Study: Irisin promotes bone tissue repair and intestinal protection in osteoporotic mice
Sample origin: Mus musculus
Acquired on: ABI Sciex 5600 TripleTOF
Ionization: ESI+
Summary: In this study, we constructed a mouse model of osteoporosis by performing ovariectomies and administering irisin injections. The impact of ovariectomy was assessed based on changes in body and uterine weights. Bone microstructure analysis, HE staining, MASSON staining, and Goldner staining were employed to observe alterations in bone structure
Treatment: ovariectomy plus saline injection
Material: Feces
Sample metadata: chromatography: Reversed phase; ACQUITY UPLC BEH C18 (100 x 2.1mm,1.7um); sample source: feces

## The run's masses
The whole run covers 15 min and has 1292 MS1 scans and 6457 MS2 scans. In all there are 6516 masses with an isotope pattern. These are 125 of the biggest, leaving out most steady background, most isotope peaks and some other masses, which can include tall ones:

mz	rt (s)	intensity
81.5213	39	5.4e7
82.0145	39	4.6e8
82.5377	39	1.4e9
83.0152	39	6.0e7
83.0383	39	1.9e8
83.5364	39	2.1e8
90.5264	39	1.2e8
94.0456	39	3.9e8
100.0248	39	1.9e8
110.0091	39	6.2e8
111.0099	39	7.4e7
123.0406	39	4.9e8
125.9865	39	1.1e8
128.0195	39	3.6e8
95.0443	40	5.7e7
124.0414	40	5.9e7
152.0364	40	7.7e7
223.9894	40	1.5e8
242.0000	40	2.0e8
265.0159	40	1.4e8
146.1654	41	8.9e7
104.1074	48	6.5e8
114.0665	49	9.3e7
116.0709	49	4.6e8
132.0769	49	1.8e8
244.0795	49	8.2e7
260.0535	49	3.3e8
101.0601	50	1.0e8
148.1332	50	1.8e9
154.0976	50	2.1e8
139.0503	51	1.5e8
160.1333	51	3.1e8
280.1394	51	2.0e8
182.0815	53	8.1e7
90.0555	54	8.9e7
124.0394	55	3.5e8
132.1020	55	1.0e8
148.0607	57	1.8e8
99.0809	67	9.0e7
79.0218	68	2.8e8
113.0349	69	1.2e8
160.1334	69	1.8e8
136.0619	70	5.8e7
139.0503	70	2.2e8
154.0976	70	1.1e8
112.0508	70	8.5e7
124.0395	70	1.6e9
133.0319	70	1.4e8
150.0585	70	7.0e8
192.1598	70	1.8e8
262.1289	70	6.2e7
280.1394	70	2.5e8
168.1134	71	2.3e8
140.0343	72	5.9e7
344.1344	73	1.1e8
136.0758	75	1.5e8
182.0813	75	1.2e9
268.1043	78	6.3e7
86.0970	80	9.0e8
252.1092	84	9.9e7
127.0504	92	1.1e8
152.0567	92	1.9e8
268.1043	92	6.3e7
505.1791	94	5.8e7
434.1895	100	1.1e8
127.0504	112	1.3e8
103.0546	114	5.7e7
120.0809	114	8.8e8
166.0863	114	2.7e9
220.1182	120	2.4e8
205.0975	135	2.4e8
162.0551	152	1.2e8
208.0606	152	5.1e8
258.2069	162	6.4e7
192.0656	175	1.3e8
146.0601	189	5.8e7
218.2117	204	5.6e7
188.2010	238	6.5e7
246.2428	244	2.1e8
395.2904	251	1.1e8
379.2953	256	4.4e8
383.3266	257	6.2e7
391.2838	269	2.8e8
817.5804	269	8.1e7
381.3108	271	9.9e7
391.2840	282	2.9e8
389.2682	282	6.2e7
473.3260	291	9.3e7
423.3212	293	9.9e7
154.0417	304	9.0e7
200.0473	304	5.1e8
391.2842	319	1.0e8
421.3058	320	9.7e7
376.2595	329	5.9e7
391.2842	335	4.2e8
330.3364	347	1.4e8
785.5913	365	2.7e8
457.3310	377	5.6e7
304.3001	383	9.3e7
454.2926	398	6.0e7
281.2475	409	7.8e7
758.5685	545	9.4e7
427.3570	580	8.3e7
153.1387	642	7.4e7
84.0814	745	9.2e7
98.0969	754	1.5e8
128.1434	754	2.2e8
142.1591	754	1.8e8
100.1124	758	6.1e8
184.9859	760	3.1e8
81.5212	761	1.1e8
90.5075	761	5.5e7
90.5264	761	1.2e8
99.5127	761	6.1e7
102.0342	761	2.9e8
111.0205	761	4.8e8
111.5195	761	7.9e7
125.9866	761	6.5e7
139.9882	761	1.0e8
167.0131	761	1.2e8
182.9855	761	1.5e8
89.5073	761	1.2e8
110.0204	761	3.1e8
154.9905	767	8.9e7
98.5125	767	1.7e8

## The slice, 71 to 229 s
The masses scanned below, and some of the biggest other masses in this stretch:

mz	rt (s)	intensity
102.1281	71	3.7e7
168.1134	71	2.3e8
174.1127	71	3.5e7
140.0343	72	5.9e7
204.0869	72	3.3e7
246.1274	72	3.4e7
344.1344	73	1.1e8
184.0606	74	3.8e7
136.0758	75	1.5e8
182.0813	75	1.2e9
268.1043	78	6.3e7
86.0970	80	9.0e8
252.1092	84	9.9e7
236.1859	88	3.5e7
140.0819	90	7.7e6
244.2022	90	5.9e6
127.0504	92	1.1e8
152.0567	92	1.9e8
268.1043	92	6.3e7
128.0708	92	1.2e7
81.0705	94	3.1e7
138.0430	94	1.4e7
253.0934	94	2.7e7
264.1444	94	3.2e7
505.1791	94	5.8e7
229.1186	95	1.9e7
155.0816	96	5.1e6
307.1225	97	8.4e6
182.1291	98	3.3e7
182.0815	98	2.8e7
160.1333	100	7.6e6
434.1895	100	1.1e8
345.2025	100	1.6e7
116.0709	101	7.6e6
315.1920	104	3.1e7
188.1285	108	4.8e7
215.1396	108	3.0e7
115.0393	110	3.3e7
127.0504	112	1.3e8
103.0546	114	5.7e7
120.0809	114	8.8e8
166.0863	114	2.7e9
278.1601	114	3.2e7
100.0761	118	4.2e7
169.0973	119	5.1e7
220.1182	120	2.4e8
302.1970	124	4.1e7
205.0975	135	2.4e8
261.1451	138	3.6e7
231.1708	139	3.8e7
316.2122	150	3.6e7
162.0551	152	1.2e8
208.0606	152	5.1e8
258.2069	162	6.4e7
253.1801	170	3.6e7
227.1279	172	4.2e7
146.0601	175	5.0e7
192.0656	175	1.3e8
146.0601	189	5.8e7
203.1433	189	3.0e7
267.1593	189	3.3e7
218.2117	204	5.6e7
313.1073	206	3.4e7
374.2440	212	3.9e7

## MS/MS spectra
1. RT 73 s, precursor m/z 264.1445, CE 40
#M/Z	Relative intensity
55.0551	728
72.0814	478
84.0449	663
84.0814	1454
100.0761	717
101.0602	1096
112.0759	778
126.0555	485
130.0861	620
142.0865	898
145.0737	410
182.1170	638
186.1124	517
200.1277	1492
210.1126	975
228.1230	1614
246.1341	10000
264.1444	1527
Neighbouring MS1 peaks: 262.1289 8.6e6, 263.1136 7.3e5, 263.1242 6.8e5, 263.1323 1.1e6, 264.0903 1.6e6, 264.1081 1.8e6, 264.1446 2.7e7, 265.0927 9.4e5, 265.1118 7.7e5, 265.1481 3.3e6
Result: Ion C11H22NO6+, likely [M+H]+ of C11H21NO6; structure open. Estimated probability 0.94.

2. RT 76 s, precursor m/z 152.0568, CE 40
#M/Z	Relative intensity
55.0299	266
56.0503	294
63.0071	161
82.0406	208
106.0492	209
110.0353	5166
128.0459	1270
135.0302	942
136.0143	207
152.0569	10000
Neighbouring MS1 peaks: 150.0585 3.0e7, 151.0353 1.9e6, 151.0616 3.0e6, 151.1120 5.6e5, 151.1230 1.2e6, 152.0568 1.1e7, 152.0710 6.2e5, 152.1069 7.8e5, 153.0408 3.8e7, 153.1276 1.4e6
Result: Tentative: guanine (C5H5N5O, [M+H]+), Nc1nc(=O)c2[nH]cnc2[nH]1, or a close isomer. Class: Organoheterocyclic compounds > Imidazopyrimidines.

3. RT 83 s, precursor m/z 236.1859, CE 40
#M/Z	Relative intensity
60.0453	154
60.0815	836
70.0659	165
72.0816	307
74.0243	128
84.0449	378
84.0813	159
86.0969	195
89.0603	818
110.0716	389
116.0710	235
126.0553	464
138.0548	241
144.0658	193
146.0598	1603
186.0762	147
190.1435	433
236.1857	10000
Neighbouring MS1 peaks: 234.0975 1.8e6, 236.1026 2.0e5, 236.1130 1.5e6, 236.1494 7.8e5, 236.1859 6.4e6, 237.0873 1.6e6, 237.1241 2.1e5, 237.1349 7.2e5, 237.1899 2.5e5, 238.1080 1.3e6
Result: Composition C11H26NO4+; not identified further. This scan alone may not settle the call.

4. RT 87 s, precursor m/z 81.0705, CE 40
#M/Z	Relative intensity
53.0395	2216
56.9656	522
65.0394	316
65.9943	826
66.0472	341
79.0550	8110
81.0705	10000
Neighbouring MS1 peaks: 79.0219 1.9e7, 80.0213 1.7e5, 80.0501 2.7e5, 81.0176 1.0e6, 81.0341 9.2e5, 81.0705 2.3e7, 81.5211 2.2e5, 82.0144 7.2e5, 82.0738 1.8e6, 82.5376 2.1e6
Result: Mass differences fit C2H4 to 53.0395. Small ions: 79.0550 C6H7+. No confident formula. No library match.

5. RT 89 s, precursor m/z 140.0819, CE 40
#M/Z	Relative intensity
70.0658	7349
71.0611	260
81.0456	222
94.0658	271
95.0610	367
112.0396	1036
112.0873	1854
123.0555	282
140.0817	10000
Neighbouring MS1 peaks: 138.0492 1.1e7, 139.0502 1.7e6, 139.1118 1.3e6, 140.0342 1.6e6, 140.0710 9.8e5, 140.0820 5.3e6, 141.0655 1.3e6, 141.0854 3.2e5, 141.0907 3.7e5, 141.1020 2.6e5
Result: Composition C6H10N3O+; not identified further. Estimated probability 1.00.

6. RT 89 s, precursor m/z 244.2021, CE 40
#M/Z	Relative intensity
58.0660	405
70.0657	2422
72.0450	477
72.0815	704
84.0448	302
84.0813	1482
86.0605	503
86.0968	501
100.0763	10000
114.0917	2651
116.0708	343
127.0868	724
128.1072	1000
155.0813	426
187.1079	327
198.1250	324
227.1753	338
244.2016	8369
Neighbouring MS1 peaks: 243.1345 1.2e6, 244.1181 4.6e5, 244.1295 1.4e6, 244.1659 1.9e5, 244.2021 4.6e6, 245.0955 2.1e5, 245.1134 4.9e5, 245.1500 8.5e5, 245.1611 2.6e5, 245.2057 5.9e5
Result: Ion C12H26N3O2+, likely [M+H]+ of C12H25N3O2; structure open. Estimated probability 0.96. Likely class: Carboxylic acids and derivatives.
Structure candidates for C12H25N3O2 [M+H]+, most likely first:
CCC(=O)NCCCCNCCCNC(C)=O (in silico) (0.17)
CCC(=O)NCCCNCCCCNC(C)=O (in silico) (0.04)
other (0.79)

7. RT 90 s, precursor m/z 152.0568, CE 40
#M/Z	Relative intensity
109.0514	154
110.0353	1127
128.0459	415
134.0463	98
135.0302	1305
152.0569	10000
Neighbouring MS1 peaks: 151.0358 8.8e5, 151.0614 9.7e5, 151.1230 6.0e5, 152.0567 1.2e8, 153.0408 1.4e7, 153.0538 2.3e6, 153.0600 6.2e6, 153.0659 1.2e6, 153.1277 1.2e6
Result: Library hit: guanine; C5H5N5O; [M+H]+; Nc1nc(=O)c2[nH]cnc2[nH]1.

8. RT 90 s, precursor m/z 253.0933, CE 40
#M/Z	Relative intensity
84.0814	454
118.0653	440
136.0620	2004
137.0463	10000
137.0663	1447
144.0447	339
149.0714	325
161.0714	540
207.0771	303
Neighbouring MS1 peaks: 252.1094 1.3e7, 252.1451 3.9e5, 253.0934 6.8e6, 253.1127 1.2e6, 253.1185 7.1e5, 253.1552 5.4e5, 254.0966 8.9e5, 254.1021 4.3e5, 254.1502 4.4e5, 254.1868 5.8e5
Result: [M+H]+ of C10H12N4O4. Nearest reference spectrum Deoxyinosine, O=c1nc[nH]c2c1ncn2C1CC(O)C(CO)O1; the fit is partial, so an isomer is as likely.

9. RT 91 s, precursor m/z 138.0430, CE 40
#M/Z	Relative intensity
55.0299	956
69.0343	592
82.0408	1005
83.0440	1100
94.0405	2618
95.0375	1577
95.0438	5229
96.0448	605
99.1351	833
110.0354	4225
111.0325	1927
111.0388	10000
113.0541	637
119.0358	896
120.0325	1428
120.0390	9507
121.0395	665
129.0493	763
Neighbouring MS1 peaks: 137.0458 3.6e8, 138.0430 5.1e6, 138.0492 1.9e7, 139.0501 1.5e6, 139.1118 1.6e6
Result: Small ions: 110.0354 C4H4N3O+, 94.0405 C4H4N3+, 69.0343 C4H5O+, 55.0299 C2H3N2+. No confident formula. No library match. The spectrum may be mixed.

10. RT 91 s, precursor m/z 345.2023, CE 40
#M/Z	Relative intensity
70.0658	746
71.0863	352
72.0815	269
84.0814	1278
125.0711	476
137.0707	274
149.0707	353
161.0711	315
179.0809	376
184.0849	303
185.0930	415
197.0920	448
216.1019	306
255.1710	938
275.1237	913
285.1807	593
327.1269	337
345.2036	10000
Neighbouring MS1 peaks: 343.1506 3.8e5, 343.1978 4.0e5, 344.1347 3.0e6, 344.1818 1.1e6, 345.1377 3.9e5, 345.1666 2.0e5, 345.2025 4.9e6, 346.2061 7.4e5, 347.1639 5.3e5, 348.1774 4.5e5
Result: Tentative composition C16H29N2O6+. The call may need more than this one scan. Estimated probability 0.77.

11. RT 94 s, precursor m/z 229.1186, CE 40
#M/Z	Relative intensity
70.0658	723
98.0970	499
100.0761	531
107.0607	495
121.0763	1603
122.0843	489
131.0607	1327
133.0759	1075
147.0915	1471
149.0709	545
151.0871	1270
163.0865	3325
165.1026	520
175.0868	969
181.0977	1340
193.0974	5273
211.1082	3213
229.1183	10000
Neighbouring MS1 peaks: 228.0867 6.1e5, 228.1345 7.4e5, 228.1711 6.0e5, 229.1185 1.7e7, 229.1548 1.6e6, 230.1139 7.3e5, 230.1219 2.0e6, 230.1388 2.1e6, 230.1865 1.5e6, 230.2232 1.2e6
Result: Composition C10H17N2O4+; not identified further. Estimated probability 0.97. Likely class: Diazines.

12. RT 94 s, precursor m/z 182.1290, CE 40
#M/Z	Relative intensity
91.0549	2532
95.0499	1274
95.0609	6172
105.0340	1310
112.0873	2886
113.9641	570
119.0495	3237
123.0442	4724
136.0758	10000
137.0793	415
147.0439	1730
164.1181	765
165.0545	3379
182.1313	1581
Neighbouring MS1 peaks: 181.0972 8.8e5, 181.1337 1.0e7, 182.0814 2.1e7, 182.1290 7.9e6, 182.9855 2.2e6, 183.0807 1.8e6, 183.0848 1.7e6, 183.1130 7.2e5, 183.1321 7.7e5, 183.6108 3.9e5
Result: Composition C9H16N3O+; not identified further. Estimated probability 0.95.

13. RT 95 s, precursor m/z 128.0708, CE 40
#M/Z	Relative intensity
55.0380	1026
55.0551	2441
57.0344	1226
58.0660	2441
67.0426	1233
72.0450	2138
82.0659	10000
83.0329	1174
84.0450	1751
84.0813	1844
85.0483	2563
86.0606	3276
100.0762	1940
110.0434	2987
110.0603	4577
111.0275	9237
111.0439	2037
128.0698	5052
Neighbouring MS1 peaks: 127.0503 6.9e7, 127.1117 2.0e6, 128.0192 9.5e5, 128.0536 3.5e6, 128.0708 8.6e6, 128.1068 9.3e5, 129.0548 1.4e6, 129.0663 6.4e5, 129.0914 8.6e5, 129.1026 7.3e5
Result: Composition C6H10NO2+; not identified further. Estimated probability 0.98.

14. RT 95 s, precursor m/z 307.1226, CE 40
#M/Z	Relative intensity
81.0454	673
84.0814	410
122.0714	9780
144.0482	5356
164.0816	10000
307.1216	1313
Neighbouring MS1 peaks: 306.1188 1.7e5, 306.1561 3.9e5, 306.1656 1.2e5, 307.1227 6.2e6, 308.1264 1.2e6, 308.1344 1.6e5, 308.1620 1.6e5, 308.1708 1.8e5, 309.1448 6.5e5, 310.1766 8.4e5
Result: Ion C14H19N4O2S+, likely [M]+ of C14H19N4O2S; structure open. Estimated probability 0.99. Likely class: Diazines.
Structure candidates for C14H19N4O2S [M]+, most likely first:
CC(=O)Nc1nc(C)ncc1C[n+]1csc(CCO)c1C (in silico) (0.20)
CC(=O)OCCc1sc[n+](Cc2cnc(C)nc2N)c1C (0.09)
CC(=O)Nc1ccc(C[n+]2csc(CCO)c2C)c(N)n1 (0.03)
other (0.68)

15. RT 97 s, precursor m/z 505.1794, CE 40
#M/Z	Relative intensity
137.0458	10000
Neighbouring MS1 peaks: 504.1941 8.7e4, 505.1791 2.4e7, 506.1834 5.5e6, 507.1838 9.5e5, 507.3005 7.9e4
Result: Elutes with scan 8, and together they fit one molecule, C10H12N4O4, as [M+H]+ there and [2M+H]+ here. So this ion is probably C20H25N8O8+.

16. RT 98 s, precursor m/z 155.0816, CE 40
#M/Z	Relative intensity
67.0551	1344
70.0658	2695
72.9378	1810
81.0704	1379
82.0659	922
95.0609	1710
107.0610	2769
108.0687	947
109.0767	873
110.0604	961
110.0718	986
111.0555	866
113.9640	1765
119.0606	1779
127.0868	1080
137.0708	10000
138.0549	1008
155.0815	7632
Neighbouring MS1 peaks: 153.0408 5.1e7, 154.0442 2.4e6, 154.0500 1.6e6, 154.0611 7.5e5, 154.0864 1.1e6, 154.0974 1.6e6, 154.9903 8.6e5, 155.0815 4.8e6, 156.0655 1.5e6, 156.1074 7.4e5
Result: Ion C7H11N2O2+, likely [M+H]+ of C7H10N2O2; structure open. Estimated probability 0.91.
Structure candidates for C7H10N2O2 [M+H]+, most likely first:
3-pyrazin-2-ylpropane-1,2-diol, OCC(O)Cc1cnccn1 (0.25)
OCCc1nccnc1CO (in silico) (0.03)
other (0.72)

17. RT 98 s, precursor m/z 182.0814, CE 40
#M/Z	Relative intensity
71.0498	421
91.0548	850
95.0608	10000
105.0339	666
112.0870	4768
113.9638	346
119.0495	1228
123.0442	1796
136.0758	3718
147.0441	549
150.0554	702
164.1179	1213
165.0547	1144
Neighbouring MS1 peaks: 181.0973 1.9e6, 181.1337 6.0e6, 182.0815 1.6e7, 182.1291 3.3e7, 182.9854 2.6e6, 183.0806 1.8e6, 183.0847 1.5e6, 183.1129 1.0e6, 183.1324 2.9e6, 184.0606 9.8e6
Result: Mass differences fit CH2O2 to 136.0758. Composition C9H12NO3+; not identified further. The spectrum may be mixed.

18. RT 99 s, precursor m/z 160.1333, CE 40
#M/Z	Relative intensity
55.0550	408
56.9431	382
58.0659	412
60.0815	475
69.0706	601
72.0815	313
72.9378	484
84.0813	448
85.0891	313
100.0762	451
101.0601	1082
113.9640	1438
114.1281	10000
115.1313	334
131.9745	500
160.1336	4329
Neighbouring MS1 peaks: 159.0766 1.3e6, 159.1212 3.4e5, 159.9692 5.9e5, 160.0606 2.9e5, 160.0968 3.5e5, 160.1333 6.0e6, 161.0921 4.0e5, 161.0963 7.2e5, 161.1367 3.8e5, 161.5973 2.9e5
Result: Composition C8H18NO2+; not identified further. Estimated probability 1.00.

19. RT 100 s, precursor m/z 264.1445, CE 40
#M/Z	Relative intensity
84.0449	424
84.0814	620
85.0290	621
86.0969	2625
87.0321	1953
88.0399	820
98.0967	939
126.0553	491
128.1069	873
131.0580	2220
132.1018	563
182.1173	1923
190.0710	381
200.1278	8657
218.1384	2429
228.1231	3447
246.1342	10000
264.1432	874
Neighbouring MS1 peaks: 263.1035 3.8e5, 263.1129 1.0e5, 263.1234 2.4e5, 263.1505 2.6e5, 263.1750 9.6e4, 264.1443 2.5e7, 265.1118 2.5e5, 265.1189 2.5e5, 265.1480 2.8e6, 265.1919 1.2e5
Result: Ion C11H22NO6+, likely [M+H]+ of C11H21NO6; structure open. Estimated probability 0.98. Likely class: Carboxylic acids and derivatives.
Structure candidates for C11H21NO6 [M+H]+, most likely first:
CC(C)CC(NCC(=O)C(O)C(O)CO)C(=O)O (0.42)
CC(C)CC(NCC1(O)OCC(O)C1O)C(=O)O (in silico) (0.06)
CCC(C)C(NCC(=O)C(O)C(O)CO)C(=O)O (0.04)
other (0.48)

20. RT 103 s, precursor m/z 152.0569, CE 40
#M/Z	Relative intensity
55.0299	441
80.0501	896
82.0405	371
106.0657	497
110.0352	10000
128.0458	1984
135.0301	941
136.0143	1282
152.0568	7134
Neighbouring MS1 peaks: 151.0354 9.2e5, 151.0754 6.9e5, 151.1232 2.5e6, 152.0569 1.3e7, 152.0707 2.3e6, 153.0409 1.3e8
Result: Composition C5H6N5O+; not identified further. Estimated probability 1.00. Likely class: Imidazopyrimidines.

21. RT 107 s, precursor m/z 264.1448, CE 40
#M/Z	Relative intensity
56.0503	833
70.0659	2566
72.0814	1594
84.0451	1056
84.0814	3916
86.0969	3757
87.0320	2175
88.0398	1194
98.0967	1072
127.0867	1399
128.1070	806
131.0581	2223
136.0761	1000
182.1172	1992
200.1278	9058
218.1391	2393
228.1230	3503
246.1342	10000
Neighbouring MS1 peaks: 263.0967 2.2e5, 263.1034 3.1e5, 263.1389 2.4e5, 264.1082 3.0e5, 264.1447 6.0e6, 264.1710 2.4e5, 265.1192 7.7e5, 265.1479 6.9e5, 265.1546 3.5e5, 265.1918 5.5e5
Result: Ion C11H22NO6+, likely [M+H]+ of C11H21NO6; structure open. Estimated probability 0.97.
Structure candidates for C11H21NO6 [M+H]+, most likely first:
CC(C)CC(NCC(=O)C(O)C(O)CO)C(=O)O (0.42)
CC(C)CC(NCC1(O)OCC(O)C1O)C(=O)O (in silico) (0.06)
CCC(C)C(NCC(=O)C(O)C(O)CO)C(=O)O (0.04)
other (0.48)

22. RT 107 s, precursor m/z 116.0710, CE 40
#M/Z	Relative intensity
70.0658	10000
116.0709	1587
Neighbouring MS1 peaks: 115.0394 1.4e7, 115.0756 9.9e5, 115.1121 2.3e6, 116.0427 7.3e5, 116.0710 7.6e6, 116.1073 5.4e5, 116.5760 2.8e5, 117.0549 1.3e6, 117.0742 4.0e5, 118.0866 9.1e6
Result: Composition C5H10NO2+; not identified further. Estimated probability 1.00. Likely class: Carboxylic acids and derivatives. Possibly formed in the source.

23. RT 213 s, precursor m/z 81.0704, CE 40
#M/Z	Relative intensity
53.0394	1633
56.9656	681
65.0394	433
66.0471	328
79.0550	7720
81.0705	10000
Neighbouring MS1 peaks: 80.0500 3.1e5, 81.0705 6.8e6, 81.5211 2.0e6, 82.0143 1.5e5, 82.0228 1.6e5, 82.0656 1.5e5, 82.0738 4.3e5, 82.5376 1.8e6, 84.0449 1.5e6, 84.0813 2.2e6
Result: Mass differences fit C2H4 to 53.0394. Small ions: 79.0550 C6H7+, 65.0394 C5H5+, 53.0394 C4H5+. No confident formula. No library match.

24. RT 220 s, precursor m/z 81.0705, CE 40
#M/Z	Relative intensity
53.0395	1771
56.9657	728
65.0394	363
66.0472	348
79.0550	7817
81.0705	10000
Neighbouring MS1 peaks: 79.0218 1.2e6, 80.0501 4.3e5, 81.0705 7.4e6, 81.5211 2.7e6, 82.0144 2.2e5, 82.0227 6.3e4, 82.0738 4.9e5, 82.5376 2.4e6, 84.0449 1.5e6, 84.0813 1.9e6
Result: Mass differences fit C2H4 to 53.0395. Small ions: 79.0550 C6H7+. No confident formula. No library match.

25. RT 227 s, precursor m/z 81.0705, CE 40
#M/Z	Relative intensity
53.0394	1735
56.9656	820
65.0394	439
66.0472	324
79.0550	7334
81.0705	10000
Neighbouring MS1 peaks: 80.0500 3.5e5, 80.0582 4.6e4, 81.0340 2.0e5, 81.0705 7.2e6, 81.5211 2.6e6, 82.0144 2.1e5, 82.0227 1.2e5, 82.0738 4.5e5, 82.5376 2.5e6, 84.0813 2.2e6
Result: Mass differences fit C2H4 to 53.0394. Small ions: 79.0550 C6H7+, 65.0394 C5H5+, 53.0394 C4H5+. No confident formula. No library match.

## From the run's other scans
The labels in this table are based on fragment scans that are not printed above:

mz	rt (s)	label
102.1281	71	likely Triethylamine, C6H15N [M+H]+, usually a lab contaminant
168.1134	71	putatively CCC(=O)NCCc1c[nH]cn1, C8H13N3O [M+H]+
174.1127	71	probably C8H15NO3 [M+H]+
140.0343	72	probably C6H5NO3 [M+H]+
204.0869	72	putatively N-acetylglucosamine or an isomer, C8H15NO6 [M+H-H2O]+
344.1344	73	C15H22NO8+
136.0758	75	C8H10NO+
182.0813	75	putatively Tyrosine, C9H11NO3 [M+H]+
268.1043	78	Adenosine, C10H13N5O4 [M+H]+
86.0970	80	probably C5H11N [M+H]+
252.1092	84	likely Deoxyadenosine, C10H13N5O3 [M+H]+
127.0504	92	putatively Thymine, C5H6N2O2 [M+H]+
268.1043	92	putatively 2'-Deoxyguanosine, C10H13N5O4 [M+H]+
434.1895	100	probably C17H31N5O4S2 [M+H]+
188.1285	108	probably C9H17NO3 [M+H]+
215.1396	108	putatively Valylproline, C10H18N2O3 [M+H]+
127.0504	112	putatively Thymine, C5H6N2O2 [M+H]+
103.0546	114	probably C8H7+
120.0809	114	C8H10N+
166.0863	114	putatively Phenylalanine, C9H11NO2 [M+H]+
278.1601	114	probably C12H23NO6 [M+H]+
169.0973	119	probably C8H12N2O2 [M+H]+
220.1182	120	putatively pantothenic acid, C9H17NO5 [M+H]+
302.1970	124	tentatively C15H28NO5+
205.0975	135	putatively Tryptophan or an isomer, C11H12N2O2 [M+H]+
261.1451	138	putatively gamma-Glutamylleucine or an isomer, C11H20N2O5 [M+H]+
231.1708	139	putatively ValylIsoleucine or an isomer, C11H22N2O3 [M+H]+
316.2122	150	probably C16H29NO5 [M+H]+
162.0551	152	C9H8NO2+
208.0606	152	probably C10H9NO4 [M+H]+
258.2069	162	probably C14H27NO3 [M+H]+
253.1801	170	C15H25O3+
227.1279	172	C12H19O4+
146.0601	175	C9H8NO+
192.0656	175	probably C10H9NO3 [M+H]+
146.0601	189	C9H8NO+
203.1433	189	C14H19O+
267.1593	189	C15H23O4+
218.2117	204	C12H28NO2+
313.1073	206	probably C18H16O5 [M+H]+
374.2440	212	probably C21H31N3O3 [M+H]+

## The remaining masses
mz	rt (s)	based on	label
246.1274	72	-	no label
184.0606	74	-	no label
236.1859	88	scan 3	probably C11H26NO4+, in a PEG-type series, so probably a contaminant
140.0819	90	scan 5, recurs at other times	C6H10N3O+ (perhaps background, or a peak's tail)
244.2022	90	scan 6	probably C12H25N3O2 [M+H]+
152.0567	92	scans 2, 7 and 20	putatively guanine, C5H5N5O [M+H]+
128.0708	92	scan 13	C6H10NO2+
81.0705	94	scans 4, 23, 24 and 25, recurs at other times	no label (perhaps background, or a peak's tail)
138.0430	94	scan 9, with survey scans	probably an isotope peak of 137.0458
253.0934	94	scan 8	tentatively Deoxyinosine or an isomer, C10H12N4O4 [M+H]+
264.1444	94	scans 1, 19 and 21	probably C11H21NO6 [M+H]+
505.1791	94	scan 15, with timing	probably [2M+H]+ of the molecule that gives 253.0934 (tentatively Deoxyinosine or an isomer)
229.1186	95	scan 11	C10H17N2O4+
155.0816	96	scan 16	probably C7H10N2O2 [M+H]+
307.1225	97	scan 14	probably C14H19N4O2S [M]+
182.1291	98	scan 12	C9H16N3O+
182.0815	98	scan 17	probably C9H12NO3+ (the spectrum may be mixed)
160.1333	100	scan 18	C8H18NO2+
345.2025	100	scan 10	tentatively C16H29N2O6+
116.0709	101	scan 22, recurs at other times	C5H10NO2+ (perhaps background, or a peak's tail)
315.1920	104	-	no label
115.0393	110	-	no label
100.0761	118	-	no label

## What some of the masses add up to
- At 94 s, 2 masses probably come from one molecule, tentatively Deoxyinosine or an isomer (C10H12N4O4): 253.0934 [M+H]+ and 505.1791 [2M+H]+.